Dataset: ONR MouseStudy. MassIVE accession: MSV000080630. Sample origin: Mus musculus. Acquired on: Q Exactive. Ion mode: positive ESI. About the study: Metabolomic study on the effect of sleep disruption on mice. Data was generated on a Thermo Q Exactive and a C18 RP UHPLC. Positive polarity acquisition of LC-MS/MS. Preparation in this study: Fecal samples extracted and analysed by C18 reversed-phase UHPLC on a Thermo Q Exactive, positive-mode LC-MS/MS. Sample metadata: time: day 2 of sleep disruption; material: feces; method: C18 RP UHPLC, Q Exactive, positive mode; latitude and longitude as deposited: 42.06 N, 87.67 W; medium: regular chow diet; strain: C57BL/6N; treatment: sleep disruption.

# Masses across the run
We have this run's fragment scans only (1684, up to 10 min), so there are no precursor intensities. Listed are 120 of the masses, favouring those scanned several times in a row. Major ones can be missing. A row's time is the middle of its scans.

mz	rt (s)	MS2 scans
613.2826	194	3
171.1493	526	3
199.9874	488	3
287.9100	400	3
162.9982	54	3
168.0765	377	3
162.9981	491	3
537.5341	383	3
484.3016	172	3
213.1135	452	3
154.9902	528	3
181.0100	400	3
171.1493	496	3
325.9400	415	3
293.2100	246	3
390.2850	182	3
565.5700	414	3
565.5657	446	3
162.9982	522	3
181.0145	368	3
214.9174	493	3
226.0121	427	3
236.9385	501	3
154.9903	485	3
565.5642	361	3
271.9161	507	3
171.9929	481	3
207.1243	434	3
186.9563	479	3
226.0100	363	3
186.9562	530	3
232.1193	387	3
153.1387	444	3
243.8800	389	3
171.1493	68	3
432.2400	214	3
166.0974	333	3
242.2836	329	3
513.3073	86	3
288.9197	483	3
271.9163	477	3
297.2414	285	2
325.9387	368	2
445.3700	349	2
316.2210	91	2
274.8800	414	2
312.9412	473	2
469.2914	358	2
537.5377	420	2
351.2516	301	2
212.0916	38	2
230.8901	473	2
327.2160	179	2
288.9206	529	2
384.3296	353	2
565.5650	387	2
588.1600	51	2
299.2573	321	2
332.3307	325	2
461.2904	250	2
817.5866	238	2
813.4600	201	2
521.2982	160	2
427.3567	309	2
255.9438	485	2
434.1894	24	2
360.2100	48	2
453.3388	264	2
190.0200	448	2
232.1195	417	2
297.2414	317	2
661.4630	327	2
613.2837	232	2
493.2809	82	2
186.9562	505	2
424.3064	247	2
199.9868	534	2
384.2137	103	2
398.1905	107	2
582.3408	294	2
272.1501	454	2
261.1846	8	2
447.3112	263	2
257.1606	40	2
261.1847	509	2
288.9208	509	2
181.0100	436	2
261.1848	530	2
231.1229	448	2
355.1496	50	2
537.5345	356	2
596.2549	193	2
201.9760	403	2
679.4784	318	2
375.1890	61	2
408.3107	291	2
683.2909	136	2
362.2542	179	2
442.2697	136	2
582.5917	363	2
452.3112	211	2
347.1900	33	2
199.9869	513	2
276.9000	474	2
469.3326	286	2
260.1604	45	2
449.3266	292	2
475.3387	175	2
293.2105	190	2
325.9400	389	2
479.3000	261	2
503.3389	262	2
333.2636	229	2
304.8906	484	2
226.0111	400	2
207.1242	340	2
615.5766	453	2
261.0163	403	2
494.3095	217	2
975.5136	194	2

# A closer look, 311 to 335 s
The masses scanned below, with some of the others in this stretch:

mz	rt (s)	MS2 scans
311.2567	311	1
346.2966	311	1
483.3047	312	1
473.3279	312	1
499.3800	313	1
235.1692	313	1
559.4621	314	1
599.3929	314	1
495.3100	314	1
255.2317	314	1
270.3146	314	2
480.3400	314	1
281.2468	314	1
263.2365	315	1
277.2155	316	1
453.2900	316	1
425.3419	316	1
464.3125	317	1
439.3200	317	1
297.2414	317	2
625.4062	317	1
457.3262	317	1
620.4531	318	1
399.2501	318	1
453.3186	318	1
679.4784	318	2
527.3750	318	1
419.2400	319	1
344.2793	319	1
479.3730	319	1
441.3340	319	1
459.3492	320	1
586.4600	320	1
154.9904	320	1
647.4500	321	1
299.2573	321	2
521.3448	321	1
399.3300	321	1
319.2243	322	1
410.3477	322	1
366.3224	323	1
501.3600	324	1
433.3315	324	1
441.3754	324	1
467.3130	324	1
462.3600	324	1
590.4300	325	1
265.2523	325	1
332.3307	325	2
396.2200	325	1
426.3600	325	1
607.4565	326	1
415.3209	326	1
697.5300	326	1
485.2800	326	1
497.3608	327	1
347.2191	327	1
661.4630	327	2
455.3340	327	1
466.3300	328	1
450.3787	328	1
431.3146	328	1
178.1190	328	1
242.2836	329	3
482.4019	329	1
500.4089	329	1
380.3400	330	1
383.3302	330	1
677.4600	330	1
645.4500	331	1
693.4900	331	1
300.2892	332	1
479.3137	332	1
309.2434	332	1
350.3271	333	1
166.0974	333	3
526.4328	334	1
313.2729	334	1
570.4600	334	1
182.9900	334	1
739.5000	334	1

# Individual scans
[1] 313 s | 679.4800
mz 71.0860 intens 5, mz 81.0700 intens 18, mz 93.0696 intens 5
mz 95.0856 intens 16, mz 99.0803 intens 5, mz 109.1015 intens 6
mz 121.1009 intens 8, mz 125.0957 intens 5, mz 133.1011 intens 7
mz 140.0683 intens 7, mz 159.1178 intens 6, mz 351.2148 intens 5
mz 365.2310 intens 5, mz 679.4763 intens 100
By mass alone: 159.1178 C12H15+, 133.1011 C10H13+, 121.1009 C9H13+, 109.1015 C8H13+, 95.0856 C7H11+, 93.0696 C7H9+, 81.0700 C6H9+, 71.0860 C5H11+.

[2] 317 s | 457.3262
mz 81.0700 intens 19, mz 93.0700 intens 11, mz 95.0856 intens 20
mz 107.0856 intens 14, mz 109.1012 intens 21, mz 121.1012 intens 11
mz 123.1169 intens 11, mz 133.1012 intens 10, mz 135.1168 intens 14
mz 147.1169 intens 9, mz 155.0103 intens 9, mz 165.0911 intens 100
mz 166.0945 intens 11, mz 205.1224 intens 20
Candidate ion formulas, none certain: C24H45N2O6+ 0.62. The first would be C24H44N2O6 as [M+H]+. Assuming C24H45N2O6+: fragment formulas: 205.1224 C13H17O2+, 165.0911 C10H13O2+, 147.1169 C11H15+, 135.1168 C10H15+, 133.1012 C10H13+, 123.1169 C9H15+, 121.1012 C9H13+, 109.1012 C8H13+, 107.0856 C8H11+, 95.0856 C7H11+, 93.0700 C7H9+, 81.0700 C6H9+.

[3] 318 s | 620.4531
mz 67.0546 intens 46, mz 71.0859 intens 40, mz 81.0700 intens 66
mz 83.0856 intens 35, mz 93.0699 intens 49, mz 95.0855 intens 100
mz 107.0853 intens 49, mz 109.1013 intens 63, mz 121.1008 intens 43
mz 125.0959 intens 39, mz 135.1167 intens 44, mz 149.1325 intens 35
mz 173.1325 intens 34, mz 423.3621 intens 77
Tentative composition C36H62NO7+.
Peaks:
- 423.3621 C30H47O+
- 173.1325 C13H17+
- 149.1325 C11H17+
- 135.1167 C10H15+
- 125.0959 C8H13O+
- 121.1008 C9H13+
- 109.1013 C8H13+
- 107.0853 C8H11+
- 95.0855 C7H11+
- 93.0699 C7H9+
- 83.0856 C6H11+
- 81.0700 C6H9+
- 71.0859 C5H11+
- 67.0546 C5H7+

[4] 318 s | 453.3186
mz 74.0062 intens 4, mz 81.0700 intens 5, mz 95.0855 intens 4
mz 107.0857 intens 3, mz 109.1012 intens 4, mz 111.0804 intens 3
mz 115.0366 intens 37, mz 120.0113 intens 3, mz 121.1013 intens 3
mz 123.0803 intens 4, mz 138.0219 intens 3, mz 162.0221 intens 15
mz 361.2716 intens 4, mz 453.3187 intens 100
Tentative composition C24H46NaO6+.
Peaks:
- 453.3187 precursor
- 123.0803 C8H11O+
- 121.1013 C9H13+
- 115.0366 C3H8NaO3+
- 111.0804 C7H11O+
- 109.1012 C8H13+
- 107.0857 C8H11+
- 95.0855 C7H11+
- 81.0700 C6H9+

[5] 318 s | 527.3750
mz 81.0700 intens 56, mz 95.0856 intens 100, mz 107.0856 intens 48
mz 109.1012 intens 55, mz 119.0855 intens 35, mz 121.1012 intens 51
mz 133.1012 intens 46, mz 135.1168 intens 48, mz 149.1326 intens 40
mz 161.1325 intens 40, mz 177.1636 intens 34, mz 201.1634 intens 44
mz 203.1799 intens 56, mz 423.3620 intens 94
The ion is C33H51O5+.
Peaks:
- 423.3620 C30H47O+
- 203.1799 C15H23+
- 201.1634 C15H21+
- 177.1636 C13H21+
- 161.1325 C12H17+
- 149.1326 C11H17+
- 135.1168 C10H15+
- 133.1012 C10H13+
- 121.1012 C9H13+
- 119.0855 C9H11+
- 109.1012 C8H13+
- 107.0856 C8H11+
- 95.0856 C7H11+
- 81.0700 C6H9+

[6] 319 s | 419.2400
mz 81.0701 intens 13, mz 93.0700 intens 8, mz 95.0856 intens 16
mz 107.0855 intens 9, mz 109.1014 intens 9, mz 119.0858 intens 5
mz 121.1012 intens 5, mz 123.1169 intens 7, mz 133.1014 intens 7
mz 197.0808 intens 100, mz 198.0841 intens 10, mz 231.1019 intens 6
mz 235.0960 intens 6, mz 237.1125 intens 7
The ion is C24H35O6+. Likely class: Prenol lipids.
Peaks:
- 237.1125 C13H17O4+
- 235.0960 C13H15O4+
- 231.1019 C14H15O3+
- 197.0808 C10H13O4+
- 133.1014 C10H13+
- 123.1169 C9H15+
- 121.1012 C9H13+
- 119.0858 C9H11+
- 109.1014 C8H13+
- 107.0855 C8H11+
- 95.0856 C7H11+
- 93.0700 C7H9+
- 81.0701 C6H9+

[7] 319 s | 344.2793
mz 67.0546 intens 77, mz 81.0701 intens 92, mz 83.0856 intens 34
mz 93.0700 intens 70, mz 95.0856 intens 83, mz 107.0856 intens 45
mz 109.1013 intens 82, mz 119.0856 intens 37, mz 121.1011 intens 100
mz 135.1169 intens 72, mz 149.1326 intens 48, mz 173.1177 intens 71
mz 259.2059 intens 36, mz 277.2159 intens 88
C19H38NO4+; most likely C19H34O4 as [M+NH4]+. No structure assigned.
Peaks:
- 277.2159 C18H29O2+
- 259.2059 C18H27O+
- 173.1177 C9H17O3+
- 149.1326 C11H17+
- 135.1169 C10H15+
- 121.1011 C9H13+
- 119.0856 C9H11+
- 109.1013 C8H13+
- 107.0856 C8H11+
- 95.0856 C7H11+
- 93.0700 C7H9+
- 83.0856 C6H11+
- 81.0701 C6H9+
- 67.0546 C5H7+

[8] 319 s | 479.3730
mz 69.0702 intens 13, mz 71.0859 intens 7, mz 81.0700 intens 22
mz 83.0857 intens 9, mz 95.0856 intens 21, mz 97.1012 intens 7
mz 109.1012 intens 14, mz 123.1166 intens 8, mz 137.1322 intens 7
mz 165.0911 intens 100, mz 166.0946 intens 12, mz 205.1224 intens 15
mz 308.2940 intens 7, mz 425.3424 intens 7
Tentatively Cc1c(C)c2c(c(C)c1O)CCC(C)(CCCC(C)CCCC(C)(O)CCC(O)C(C)(C)O)O2 or a related isomer (C29H50O5, [M+H]+). Likely class: Prenol lipids.
Peaks:
- 425.3424 C29H45O2+ (3 H2O lost)
- 205.1224 C13H17O2+
- 165.0911 C10H13O2+
- 137.1322 C10H17+
- 123.1166 C9H15+
- 109.1012 C8H13+
- 97.1012 C7H13+
- 95.0856 C7H11+
- 83.0857 C6H11+
- 81.0700 C6H9+
- 71.0859 C5H11+
- 69.0702 C5H9+
Ranked candidates for C29H50O5 [M+H]+:
- 0.12 Cc1c(C)c2c(c(C)c1O)CCC(C)(CCCC(C)CCCC(C)(O)CCC(O)C(C)(C)O)O2
- 0.06 CCC(O)C(O)CCC(C)(O)CCCC(C)CCCC1(C)CCc2c(C)c(O)c(C)c(C)c2O1
- 0.04 Cc1c(C)c2c(c(C)c1O)CCC(C)(CCCC(CO)CCCC(CO)CCCC(C)CO)O2
- 0.78 none of these

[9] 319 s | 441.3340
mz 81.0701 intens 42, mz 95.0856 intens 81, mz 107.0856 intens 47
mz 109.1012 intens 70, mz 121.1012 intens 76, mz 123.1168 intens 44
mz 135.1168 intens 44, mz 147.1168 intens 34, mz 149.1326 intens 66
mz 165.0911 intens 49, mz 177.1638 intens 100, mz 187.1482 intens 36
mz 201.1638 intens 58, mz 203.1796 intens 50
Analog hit: Obeticholic acid | CCC1C(O)C2C3CCC(C(C)CCC(=O)O)C3(C)CCC2C2(C)CCC(O)CC12 | [M+H-2H2O]+ | delta +56.0262 | +C3H4O. 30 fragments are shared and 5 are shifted. That gives C29H45O3+. The link is tentative.
Peaks:
- 203.1796 C15H23+
- 201.1638 C15H21+
- 187.1482 C14H19+
- 177.1638 C13H21+
- 149.1326 C11H17+
- 147.1168 C11H15+
- 135.1168 C10H15+
- 123.1168 C9H15+
- 121.1012 C9H13+
- 109.1012 C8H13+
- 107.0856 C8H11+
- 95.0856 C7H11+
- 81.0701 C6H9+

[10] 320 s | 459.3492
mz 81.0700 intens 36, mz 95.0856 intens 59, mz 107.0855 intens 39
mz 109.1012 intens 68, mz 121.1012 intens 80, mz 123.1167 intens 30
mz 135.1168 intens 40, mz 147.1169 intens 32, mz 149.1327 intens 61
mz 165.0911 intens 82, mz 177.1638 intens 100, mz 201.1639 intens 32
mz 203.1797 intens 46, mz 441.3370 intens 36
C29H47O4+; most likely C29H46O4 as [M+H]+. No structure assigned. Likely class: Prenol lipids.
Peaks:
- 441.3370 C29H45O3+ (H2O lost)
- 203.1797 C15H23+
- 201.1639 C15H21+
- 177.1638 C13H21+
- 165.0911 C10H13O2+
- 149.1327 C11H17+
- 147.1169 C11H15+
- 135.1168 C10H15+
- 123.1167 C9H15+
- 121.1012 C9H13+
- 109.1012 C8H13+
- 107.0855 C8H11+
- 95.0856 C7H11+
- 81.0700 C6H9+

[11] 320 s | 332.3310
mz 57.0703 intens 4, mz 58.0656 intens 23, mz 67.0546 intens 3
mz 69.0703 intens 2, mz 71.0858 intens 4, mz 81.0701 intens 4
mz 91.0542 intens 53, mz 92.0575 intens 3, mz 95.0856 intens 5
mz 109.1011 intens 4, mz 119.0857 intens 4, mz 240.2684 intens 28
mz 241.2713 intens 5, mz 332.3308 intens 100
[M]+ of C23H42N; probably Benzyl-dimethyl-tetradecylammonium, CCCCCCCCCCCCCC[N+](C)(C)Cc1ccccc1 or a near isomer. Likely class: Benzene and substituted derivatives.
Peaks:
- 332.3308 precursor
- 240.2684 C16H34N+ (C7H8 lost)
- 119.0857 C9H11+
- 109.1011 C8H13+
- 95.0856 C7H11+
- 91.0542 C7H7+
- 81.0701 C6H9+
- 71.0858 C5H11+
- 69.0703 C5H9+
- 67.0546 C5H7+
- 58.0656 C3H8N+
- 57.0703 C4H9+

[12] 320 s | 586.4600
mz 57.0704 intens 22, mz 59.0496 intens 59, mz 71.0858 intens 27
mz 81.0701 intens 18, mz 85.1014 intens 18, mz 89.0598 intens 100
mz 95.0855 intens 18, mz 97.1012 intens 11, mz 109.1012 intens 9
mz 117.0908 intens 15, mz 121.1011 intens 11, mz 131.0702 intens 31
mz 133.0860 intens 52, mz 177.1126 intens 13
By mass alone: 121.1011 C9H13+, 109.1012 C8H13+, 97.1012 C7H13+, 95.0855 C7H11+, 89.0598 C4H9O2+, 85.1014 C6H13+, 81.0701 C6H9+, 71.0858 C5H11+, 59.0496 C3H7O+, 57.0704 C4H9+.

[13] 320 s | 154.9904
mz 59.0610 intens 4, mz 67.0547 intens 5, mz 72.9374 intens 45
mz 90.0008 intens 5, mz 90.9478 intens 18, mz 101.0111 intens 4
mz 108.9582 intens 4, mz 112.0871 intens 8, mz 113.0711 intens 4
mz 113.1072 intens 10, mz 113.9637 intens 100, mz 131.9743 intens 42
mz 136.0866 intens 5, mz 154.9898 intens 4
Reads as inorganic or metal-containing ion.

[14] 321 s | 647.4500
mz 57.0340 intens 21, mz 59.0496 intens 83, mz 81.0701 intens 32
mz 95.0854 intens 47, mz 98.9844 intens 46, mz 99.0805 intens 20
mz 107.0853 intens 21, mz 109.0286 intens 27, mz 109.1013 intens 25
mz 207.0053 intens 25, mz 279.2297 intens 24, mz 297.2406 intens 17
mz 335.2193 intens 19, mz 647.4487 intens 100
Tentative composition C36H64NaO8+. A better scan would help confirm this.
Peaks:
- 647.4487 precursor
- 335.2193 C18H32NaO4+
- 279.2297 C16H32NaO2+
- 109.1013 C8H13+
- 109.0286 C6H5O2+
- 107.0853 C8H11+
- 99.0805 C6H11O+
- 95.0854 C7H11+
- 81.0701 C6H9+
- 59.0496 C3H7O+
- 57.0340 C3H5O+

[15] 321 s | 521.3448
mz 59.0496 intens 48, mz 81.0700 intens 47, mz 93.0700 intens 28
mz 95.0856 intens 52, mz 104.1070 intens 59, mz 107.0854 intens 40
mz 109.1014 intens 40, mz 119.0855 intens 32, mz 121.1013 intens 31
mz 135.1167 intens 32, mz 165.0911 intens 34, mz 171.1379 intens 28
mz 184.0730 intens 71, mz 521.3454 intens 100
By mass alone: 135.1167 C10H15+, 121.1013 C9H13+, 119.0855 C9H11+, 109.1014 C8H13+, 107.0854 C8H11+, 104.1070 C5H14NO+, 95.0856 C7H11+, 93.0700 C7H9+, 81.0700 C6H9+, 59.0496 C3H7O+.

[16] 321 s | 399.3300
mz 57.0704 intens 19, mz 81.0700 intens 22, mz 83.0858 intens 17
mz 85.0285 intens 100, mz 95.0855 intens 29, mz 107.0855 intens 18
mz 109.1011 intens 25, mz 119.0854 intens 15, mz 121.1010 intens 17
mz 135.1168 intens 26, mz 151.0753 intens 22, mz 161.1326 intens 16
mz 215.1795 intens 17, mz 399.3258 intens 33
By mass alone: 161.1326 C12H17+, 135.1168 C10H15+, 121.1010 C9H13+, 119.0854 C9H11+, 109.1011 C8H13+, 107.0855 C8H11+, 95.0855 C7H11+, 85.0285 C4H5O2+, 83.0858 C6H11+, 81.0700 C6H9+, 57.0704 C4H9+.

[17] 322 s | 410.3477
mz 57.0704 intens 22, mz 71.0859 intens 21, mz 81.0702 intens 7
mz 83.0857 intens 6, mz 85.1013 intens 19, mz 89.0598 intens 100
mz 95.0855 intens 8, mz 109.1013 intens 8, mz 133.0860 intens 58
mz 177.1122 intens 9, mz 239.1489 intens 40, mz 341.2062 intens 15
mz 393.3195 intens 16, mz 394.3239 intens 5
C21H48NO6+; most likely C21H44O6 as [M+NH4]+. No structure assigned. Likely class: Organooxygen compounds.
Peaks:
- 393.3195 C21H45O6+ (NH3 lost)
- 239.1489 C10H23O6+
- 109.1013 C8H13+
- 95.0855 C7H11+
- 85.1013 C6H13+
- 83.0857 C6H11+
- 81.0702 C6H9+
- 71.0859 C5H11+
- 57.0704 C4H9+
Ranked candidates for C21H44O6 [M+NH4]+:
- 0.23 2-[2-[2-[2-(2-undecoxyethoxy)ethoxy]ethoxy]ethoxy]ethanol, CCCCCCCCCCCOCCOCCOCCOCCOCCO
- 0.13 CCCCCCCCCC(C)OCCOCCOCCOCCOCCO
- 0.64 none of these

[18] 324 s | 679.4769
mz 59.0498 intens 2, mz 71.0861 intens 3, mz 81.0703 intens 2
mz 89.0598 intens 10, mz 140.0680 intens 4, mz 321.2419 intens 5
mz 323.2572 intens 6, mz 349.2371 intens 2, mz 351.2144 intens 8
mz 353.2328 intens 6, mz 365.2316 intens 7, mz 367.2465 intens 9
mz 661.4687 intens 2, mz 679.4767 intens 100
Tentative composition C37H68NaO9+.
Peaks:
- 679.4767 precursor
- 661.4687 C37H66NaO8+ (H2O lost)
- 353.2328 C20H33O5+
- 81.0703 C6H9+
- 71.0861 C5H11+
- 59.0498 C3H7O+

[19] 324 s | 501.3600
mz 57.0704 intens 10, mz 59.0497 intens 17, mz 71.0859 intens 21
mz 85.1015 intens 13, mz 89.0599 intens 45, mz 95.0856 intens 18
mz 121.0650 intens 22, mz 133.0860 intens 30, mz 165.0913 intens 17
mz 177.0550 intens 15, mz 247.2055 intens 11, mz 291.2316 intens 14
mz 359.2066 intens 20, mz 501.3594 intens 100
Tentative composition C31H49O5+. A better scan would help confirm this.
Peaks:
- 501.3594 precursor
- 291.2316 C19H31O2+
- 247.2055 C17H27O+
- 177.0550 C10H9O3+
- 165.0913 C10H13O2+
- 121.0650 C8H9O+
- 95.0856 C7H11+
- 85.1015 C6H13+
- 71.0859 C5H11+
- 59.0497 C3H7O+
- 57.0704 C4H9+

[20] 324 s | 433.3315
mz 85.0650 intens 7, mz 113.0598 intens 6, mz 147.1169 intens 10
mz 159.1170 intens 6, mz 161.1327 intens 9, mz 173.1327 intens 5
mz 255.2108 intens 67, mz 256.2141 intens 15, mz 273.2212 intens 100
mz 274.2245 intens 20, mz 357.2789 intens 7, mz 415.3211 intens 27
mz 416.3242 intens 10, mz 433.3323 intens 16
Tentatively Barbourgenin, CC1C2C(CC3C4CCC5CC(O)CCC5(C)C4CCC32C)OC12CCC(CO)CO2 or a related isomer (C27H44O4, [M+H]+).
Peaks:
- 433.3323 precursor
- 415.3211 C27H43O3+ (H2O lost)
- 357.2789 C24H37O2+ (C3H8O2 lost)
- 273.2212 C19H29O+
- 255.2108 C19H27+
- 173.1327 C13H17+
- 161.1327 C12H17+
- 159.1170 C12H15+
- 147.1169 C11H15+
- 113.0598 C6H9O2+
- 85.0650 C5H9O+

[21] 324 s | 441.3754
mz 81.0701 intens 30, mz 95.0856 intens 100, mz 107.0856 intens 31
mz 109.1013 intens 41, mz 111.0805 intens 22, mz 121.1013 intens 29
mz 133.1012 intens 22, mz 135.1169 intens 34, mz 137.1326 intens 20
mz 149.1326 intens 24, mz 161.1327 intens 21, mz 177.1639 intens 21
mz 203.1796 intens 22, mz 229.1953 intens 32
C30H49O2+; most likely C30H48O2 as [M+H]+. No structure assigned. Likely class: Prenol lipids.
Peaks:
- 229.1953 C17H25+
- 203.1796 C15H23+
- 177.1639 C13H21+
- 161.1327 C12H17+
- 149.1326 C11H17+
- 137.1326 C10H17+
- 135.1169 C10H15+
- 133.1012 C10H13+
- 121.1013 C9H13+
- 111.0805 C7H11O+
- 109.1013 C8H13+
- 107.0856 C8H11+
- 95.0856 C7H11+
- 81.0701 C6H9+
Ranked candidates:
- 0.29 Soyaspongenol C, CC1(C)C=CC2(C)CCC3(C)C(=CCC4C5(C)CCC(O)C(C)(CO)C5CCC43C)C2C1 as [M+H]+
- 0.08 soyasapogenol B, CC1(C)CC(O)C2(C)CCC3(C)C(=CCC4C5(C)CCC(O)C(C)(CO)C5CCC43C)C2C1 as [M+H-H2O]+
- 0.03 CC1C(=O)CCC2C1(C)CCC1C2(C)CCC2(C)C3CC(C)(CO)CCC3(CO)CCC12C as [M+H-H2O]+
- 0.60 none of these

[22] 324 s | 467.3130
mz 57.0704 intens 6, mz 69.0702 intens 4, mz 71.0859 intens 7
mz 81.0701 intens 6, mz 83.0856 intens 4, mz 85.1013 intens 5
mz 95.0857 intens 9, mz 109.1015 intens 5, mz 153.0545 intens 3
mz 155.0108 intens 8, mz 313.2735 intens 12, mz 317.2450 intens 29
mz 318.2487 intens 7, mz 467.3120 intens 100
C28H44NaO4+; most likely C28H44O4 as [M+Na]+. No structure assigned. Likely class: Prenol lipids. This ion alone may not settle the call.
Peaks:
- 467.3120 precursor
- 317.2450 C19H34NaO2+
- 313.2735 C19H37O3+
- 153.0545 C8H9O3+
- 109.1015 C8H13+
- 95.0857 C7H11+
- 85.1013 C6H13+
- 83.0856 C6H11+
- 81.0701 C6H9+
- 71.0859 C5H11+
- 69.0702 C5H9+
- 57.0704 C4H9+

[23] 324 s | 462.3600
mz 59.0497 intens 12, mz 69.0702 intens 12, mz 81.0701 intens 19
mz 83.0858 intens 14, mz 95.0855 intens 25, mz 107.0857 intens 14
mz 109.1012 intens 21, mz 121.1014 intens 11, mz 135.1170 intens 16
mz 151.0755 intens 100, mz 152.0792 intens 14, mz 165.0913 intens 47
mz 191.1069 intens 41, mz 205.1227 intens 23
Appears at about the same time as scan 22, and the two masses fit one molecule, C28H44O4, as [M+Na]+ there and [M+NH4]+ here. That would make the ion C28H48NO4+.
Peaks:
- 205.1227 C13H17O2+
- 191.1069 C12H15O2+
- 165.0913 C10H13O2+
- 151.0755 C9H11O2+
- 135.1170 C10H15+
- 121.1014 C9H13+
- 109.1012 C8H13+
- 107.0857 C8H11+
- 95.0855 C7H11+
- 83.0858 C6H11+
- 81.0701 C6H9+
- 69.0702 C5H9+
- 59.0497 C3H7O+

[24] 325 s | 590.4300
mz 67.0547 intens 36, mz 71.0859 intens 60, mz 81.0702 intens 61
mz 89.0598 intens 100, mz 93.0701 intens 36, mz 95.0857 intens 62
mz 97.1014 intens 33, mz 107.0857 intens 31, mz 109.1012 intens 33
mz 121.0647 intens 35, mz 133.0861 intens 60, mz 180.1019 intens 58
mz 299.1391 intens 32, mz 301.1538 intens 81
By mass alone: 109.1012 C8H13+, 107.0857 C8H11+, 97.1014 C7H13+, 95.0857 C7H11+, 93.0701 C7H9+, 89.0598 C4H9O2+, 81.0702 C6H9+, 71.0859 C5H11+, 67.0547 C5H7+.

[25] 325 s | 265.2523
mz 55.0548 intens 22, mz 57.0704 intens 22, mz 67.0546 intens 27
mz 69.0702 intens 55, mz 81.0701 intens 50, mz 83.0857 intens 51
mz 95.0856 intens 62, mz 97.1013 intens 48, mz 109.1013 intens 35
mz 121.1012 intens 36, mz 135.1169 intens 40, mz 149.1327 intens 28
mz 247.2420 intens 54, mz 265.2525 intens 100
The ion is C18H33O+.
Peaks:
- 265.2525 precursor
- 247.2420 C18H31+ (H2O lost)
- 149.1327 C11H17+
- 135.1169 C10H15+
- 121.1012 C9H13+
- 109.1013 C8H13+
- 97.1013 C7H13+
- 95.0856 C7H11+
- 83.0857 C6H11+
- 81.0701 C6H9+
- 69.0702 C5H9+
- 67.0546 C5H7+
- 57.0704 C4H9+
- 55.0548 C4H7+

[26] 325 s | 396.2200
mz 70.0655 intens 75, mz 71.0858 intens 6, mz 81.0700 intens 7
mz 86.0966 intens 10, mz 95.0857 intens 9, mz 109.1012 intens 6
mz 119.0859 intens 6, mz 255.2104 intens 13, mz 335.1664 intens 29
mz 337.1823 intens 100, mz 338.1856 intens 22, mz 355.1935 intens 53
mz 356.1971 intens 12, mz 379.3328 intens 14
Candidate ion formulas, none certain: C21H34NO4S+ 0.78. The first would be C21H33NO4S as [M+H]+. Assuming C21H34NO4S+: assigned ions: 355.1935 C19H31O4S+, 337.1823 C19H29O3S+, 335.1664 C19H27O3S+, 255.2104 C19H27+, 119.0859 C9H11+, 109.1012 C8H13+, 95.0857 C7H11+, 86.0966 C5H12N+, 81.0700 C6H9+, 71.0858 C5H11+, 70.0655 C4H8N+.

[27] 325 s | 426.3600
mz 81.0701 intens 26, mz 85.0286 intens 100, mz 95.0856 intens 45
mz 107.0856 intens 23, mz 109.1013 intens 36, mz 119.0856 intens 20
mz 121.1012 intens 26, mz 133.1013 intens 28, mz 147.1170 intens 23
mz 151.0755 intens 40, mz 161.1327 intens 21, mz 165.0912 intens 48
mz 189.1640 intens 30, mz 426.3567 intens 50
Tentative composition C25H48NO4+. Likely class: Fatty Acyls. A better scan would help confirm this.
Peaks:
- 426.3567 precursor
- 189.1640 C14H21+
- 165.0912 C10H13O2+
- 161.1327 C12H17+
- 151.0755 C9H11O2+
- 147.1170 C11H15+
- 133.1013 C10H13+
- 121.1012 C9H13+
- 119.0856 C9H11+
- 109.1013 C8H13+
- 107.0856 C8H11+
- 95.0856 C7H11+
- 85.0286 C4H5O2+
- 81.0701 C6H9+

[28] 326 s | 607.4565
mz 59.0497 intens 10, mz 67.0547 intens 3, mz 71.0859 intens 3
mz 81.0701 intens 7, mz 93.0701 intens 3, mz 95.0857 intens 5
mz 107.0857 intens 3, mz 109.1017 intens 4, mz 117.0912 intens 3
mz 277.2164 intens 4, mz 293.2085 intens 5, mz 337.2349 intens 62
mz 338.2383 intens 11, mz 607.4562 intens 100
Tentative composition C34H64NaO7+.
Peaks:
- 607.4562 precursor
- 337.2349 C18H34NaO4+
- 293.2085 C16H30NaO3+
- 277.2164 C18H29O2+
- 117.0912 C6H13O2+
- 109.1017 C8H13+
- 107.0857 C8H11+
- 95.0857 C7H11+
- 93.0701 C7H9+
- 81.0701 C6H9+
- 71.0859 C5H11+
- 67.0547 C5H7+
- 59.0497 C3H7O+

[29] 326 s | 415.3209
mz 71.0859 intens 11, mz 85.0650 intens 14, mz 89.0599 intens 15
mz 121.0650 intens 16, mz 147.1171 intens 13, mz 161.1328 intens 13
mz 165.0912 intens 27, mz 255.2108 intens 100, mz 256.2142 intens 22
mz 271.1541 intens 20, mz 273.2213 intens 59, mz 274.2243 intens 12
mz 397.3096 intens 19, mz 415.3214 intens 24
Comes out with scan 20, and the two masses fit one molecule, C27H44O4, as [M+H]+ there and [M+H-H2O]+ here. So this ion is probably C27H43O3+.
Peaks:
- 415.3214 precursor
- 397.3096 C27H41O2+ (H2O lost)
- 273.2213 C19H29O+
- 255.2108 C19H27+
- 165.0912 C10H13O2+
- 161.1328 C12H17+
- 147.1171 C11H15+
- 121.0650 C8H9O+
- 85.0650 C5H9O+
- 71.0859 C5H11+

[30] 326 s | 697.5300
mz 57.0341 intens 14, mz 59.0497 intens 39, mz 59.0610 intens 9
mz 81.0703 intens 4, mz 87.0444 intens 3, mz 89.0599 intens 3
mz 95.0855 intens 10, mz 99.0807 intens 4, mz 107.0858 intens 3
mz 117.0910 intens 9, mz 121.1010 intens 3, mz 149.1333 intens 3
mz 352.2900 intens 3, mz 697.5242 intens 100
By mass alone: 149.1333 C11H17+, 121.1010 C9H13+, 107.0858 C8H11+, 95.0855 C7H11+, 89.0599 C4H9O2+, 87.0444 C4H7O2+, 81.0703 C6H9+, 59.0610 C2H7N2+, 59.0497 C3H7O+, 57.0341 C3H5O+.

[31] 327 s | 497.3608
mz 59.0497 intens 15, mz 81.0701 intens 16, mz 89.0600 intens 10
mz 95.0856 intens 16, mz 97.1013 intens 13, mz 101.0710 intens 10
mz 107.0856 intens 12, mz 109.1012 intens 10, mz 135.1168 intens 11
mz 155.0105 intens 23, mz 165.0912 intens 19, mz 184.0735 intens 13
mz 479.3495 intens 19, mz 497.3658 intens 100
Neutral losses: H2O to 479.3495. By mass alone: 135.1168 C10H15+, 109.1012 C8H13+, 107.0856 C8H11+, 101.0710 C4H9N2O+, 97.1013 C7H13+, 95.0856 C7H11+, 89.0600 C4H9O2+, 81.0701 C6H9+, 59.0497 C3H7O+.

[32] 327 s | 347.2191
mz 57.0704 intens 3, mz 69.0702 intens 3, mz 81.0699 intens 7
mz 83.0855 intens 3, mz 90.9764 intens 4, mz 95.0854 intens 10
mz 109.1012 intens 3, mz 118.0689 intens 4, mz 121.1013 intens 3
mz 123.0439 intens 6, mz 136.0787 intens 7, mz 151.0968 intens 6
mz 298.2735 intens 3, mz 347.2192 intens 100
The ion is C19H32NaO4+. This ion alone may not settle the call.
Peaks:
- 347.2192 precursor
- 151.0968 C6H15O4+
- 123.0439 C7H7O2+
- 121.1013 C9H13+
- 109.1012 C8H13+
- 95.0854 C7H11+
- 83.0855 C6H11+
- 81.0699 C6H9+
- 69.0702 C5H9+
- 57.0704 C4H9+

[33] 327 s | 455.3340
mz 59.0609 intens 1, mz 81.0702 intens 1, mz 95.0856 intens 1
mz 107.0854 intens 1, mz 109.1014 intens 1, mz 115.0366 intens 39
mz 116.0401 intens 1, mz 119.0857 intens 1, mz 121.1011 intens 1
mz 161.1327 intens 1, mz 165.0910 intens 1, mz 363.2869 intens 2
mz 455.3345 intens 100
C24H48NaO6+; most likely C24H48O6 as [M+Na]+. No structure assigned.
Peaks:
- 455.3345 precursor
- 115.0366 C3H8NaO3+

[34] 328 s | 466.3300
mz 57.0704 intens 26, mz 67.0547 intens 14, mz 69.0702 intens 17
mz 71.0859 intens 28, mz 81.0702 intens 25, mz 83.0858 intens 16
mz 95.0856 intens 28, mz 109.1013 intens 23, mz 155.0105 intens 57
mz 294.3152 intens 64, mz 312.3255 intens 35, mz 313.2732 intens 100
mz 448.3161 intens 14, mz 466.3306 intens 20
C23H49NO6P+; most likely C23H48NO6P as [M+H]+. No structure assigned. Likely class: Glycerophospholipids.
Peaks:
- 466.3306 precursor
- 448.3161 C23H47NO5P+ (H2O lost)
- 313.2732 C19H37O3+
- 312.3255 C20H42NO+
- 294.3152 C20H40N+
- 155.0105 C3H8O5P+
- 109.1013 C8H13+
- 95.0856 C7H11+
- 83.0858 C6H11+
- 81.0702 C6H9+
- 71.0859 C5H11+
- 69.0702 C5H9+
- 67.0547 C5H7+
- 57.0704 C4H9+

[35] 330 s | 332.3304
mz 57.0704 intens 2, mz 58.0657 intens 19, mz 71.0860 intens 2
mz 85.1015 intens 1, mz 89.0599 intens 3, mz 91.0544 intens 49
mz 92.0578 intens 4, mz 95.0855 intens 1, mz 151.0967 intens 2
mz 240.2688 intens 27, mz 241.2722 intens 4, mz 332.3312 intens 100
[M]+ of C23H42N; probably Benzyl-dimethyl-tetradecylammonium, CCCCCCCCCCCCCC[N+](C)(C)Cc1ccccc1 or a near isomer. Likely class: Benzene and substituted derivatives.
Peaks:
- 332.3312 precursor
- 240.2688 C16H34N+ (C7H8 lost)
- 91.0544 C7H7+
- 71.0860 C5H11+
- 58.0657 C3H8N+
- 57.0704 C4H9+

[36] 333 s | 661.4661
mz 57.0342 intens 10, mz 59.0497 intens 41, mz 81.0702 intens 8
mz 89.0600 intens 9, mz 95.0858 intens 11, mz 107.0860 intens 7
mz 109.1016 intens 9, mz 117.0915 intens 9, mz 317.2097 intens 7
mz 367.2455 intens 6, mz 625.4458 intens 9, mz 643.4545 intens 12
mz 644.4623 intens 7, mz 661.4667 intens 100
Tentative composition C37H66NaO8+. This ion alone may not settle the call.
Peaks:
- 661.4667 precursor
- 644.4623 C37H65NaO7+•
- 643.4545 C37H64NaO7+ (H2O lost)
- 117.0915 C6H13O2+
- 109.1016 C8H13+
- 107.0860 C8H11+
- 95.0858 C7H11+
- 81.0702 C6H9+
- 59.0497 C3H7O+
- 57.0342 C3H5O+

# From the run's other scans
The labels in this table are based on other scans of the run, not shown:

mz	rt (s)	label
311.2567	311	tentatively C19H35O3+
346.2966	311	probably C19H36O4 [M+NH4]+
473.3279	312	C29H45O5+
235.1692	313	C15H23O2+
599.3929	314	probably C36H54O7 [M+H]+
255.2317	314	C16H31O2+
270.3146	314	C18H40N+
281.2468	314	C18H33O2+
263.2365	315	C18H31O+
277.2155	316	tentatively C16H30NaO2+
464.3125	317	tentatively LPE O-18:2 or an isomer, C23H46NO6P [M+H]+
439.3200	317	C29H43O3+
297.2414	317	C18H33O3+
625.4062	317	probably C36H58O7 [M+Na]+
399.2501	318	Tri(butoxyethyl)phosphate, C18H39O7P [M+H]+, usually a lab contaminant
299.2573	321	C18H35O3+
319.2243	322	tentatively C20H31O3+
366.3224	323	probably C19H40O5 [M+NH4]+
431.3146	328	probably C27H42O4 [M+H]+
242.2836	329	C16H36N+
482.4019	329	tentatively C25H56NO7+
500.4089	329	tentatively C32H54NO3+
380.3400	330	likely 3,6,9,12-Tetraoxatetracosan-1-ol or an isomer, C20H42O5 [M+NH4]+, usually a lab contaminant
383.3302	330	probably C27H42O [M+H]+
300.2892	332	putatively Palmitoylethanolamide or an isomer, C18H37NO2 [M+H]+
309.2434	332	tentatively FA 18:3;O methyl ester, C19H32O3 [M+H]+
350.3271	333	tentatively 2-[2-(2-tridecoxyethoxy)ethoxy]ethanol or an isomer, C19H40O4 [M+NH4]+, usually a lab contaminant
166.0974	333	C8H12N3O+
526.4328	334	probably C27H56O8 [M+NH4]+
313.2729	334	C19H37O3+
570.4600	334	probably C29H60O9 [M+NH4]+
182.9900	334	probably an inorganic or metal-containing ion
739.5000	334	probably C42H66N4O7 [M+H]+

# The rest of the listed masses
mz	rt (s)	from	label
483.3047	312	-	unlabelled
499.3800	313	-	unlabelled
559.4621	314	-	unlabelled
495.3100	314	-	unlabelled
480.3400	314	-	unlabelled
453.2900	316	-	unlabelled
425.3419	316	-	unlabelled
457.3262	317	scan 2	unlabelled
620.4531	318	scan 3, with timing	probably [M+NH4]+ of the molecule that gives 625.4062 (C36H58O7)
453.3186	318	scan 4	tentatively C24H46NaO6+
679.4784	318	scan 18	tentatively C37H68NaO9+
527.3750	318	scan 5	C33H51O5+
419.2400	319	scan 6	C24H35O6+
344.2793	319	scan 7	probably C19H34O4 [M+NH4]+
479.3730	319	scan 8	tentatively Cc1c(C)c2c(c(C)c1O)CCC(C)(CCCC(C)CCCC(C)(O)CCC(O)C(C)(C)O)O2 or an isomer, C29H50O5 [M+H]+
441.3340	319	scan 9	C29H45O3+
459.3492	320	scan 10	probably C29H46O4 [M+H]+
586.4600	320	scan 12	unlabelled
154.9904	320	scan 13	probably an inorganic or metal-containing ion
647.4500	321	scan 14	tentatively C36H64NaO8+
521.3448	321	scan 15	unlabelled
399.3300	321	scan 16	unlabelled
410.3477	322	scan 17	probably C21H44O6 [M+NH4]+
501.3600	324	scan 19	tentatively C31H49O5+
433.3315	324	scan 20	tentatively Barbourgenin or an isomer, C27H44O4 [M+H]+
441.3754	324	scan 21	probably C30H48O2 [M+H]+
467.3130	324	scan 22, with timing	probably [M+Na]+ of the molecule that gives 462.3600 (C28H44O4)
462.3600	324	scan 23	probably C28H44O4 [M+NH4]+
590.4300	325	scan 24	unlabelled
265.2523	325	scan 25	C18H33O+
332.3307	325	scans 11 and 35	likely Benzyl-dimethyl-tetradecylammonium or an isomer, C23H42N [M]+, usually a lab contaminant
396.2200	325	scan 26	unlabelled
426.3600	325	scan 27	tentatively C25H48NO4+
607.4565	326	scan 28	tentatively C34H64NaO7+
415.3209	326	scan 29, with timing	probably [M+H-H2O]+ of the molecule that gives 433.3315 (tentatively Barbourgenin or an isomer)
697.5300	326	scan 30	unlabelled
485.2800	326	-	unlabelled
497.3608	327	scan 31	unlabelled
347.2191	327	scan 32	probably C19H32NaO4+
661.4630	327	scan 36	tentatively C37H66NaO8+
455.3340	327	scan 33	probably C24H48O6 [M+Na]+
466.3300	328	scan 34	probably C23H48NO6P [M+H]+
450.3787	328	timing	probably [M+NH4]+ of the molecule that gives 455.3340 (C24H48O6)
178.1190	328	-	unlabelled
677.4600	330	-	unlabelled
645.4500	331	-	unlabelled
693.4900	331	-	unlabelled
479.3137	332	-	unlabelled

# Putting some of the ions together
- At 317 s, 2 masses probably come from one molecule, C36H58O7: 625.4062 [M+Na]+ and 620.4531 [M+NH4]+.
- At 324 s, 2 masses probably come from one molecule, tentatively Barbourgenin or an isomer (C27H44O4): 433.3315 [M+H]+ and 415.3209 [M+H-H2O]+.
- At 324 s, 2 masses probably come from one molecule, C28H44O4: 462.3600 [M+NH4]+ and 467.3130 [M+Na]+.
- At 327 s, 2 masses probably come from one molecule, C24H48O6: 455.3340 [M+Na]+ and 450.3787 [M+NH4]+.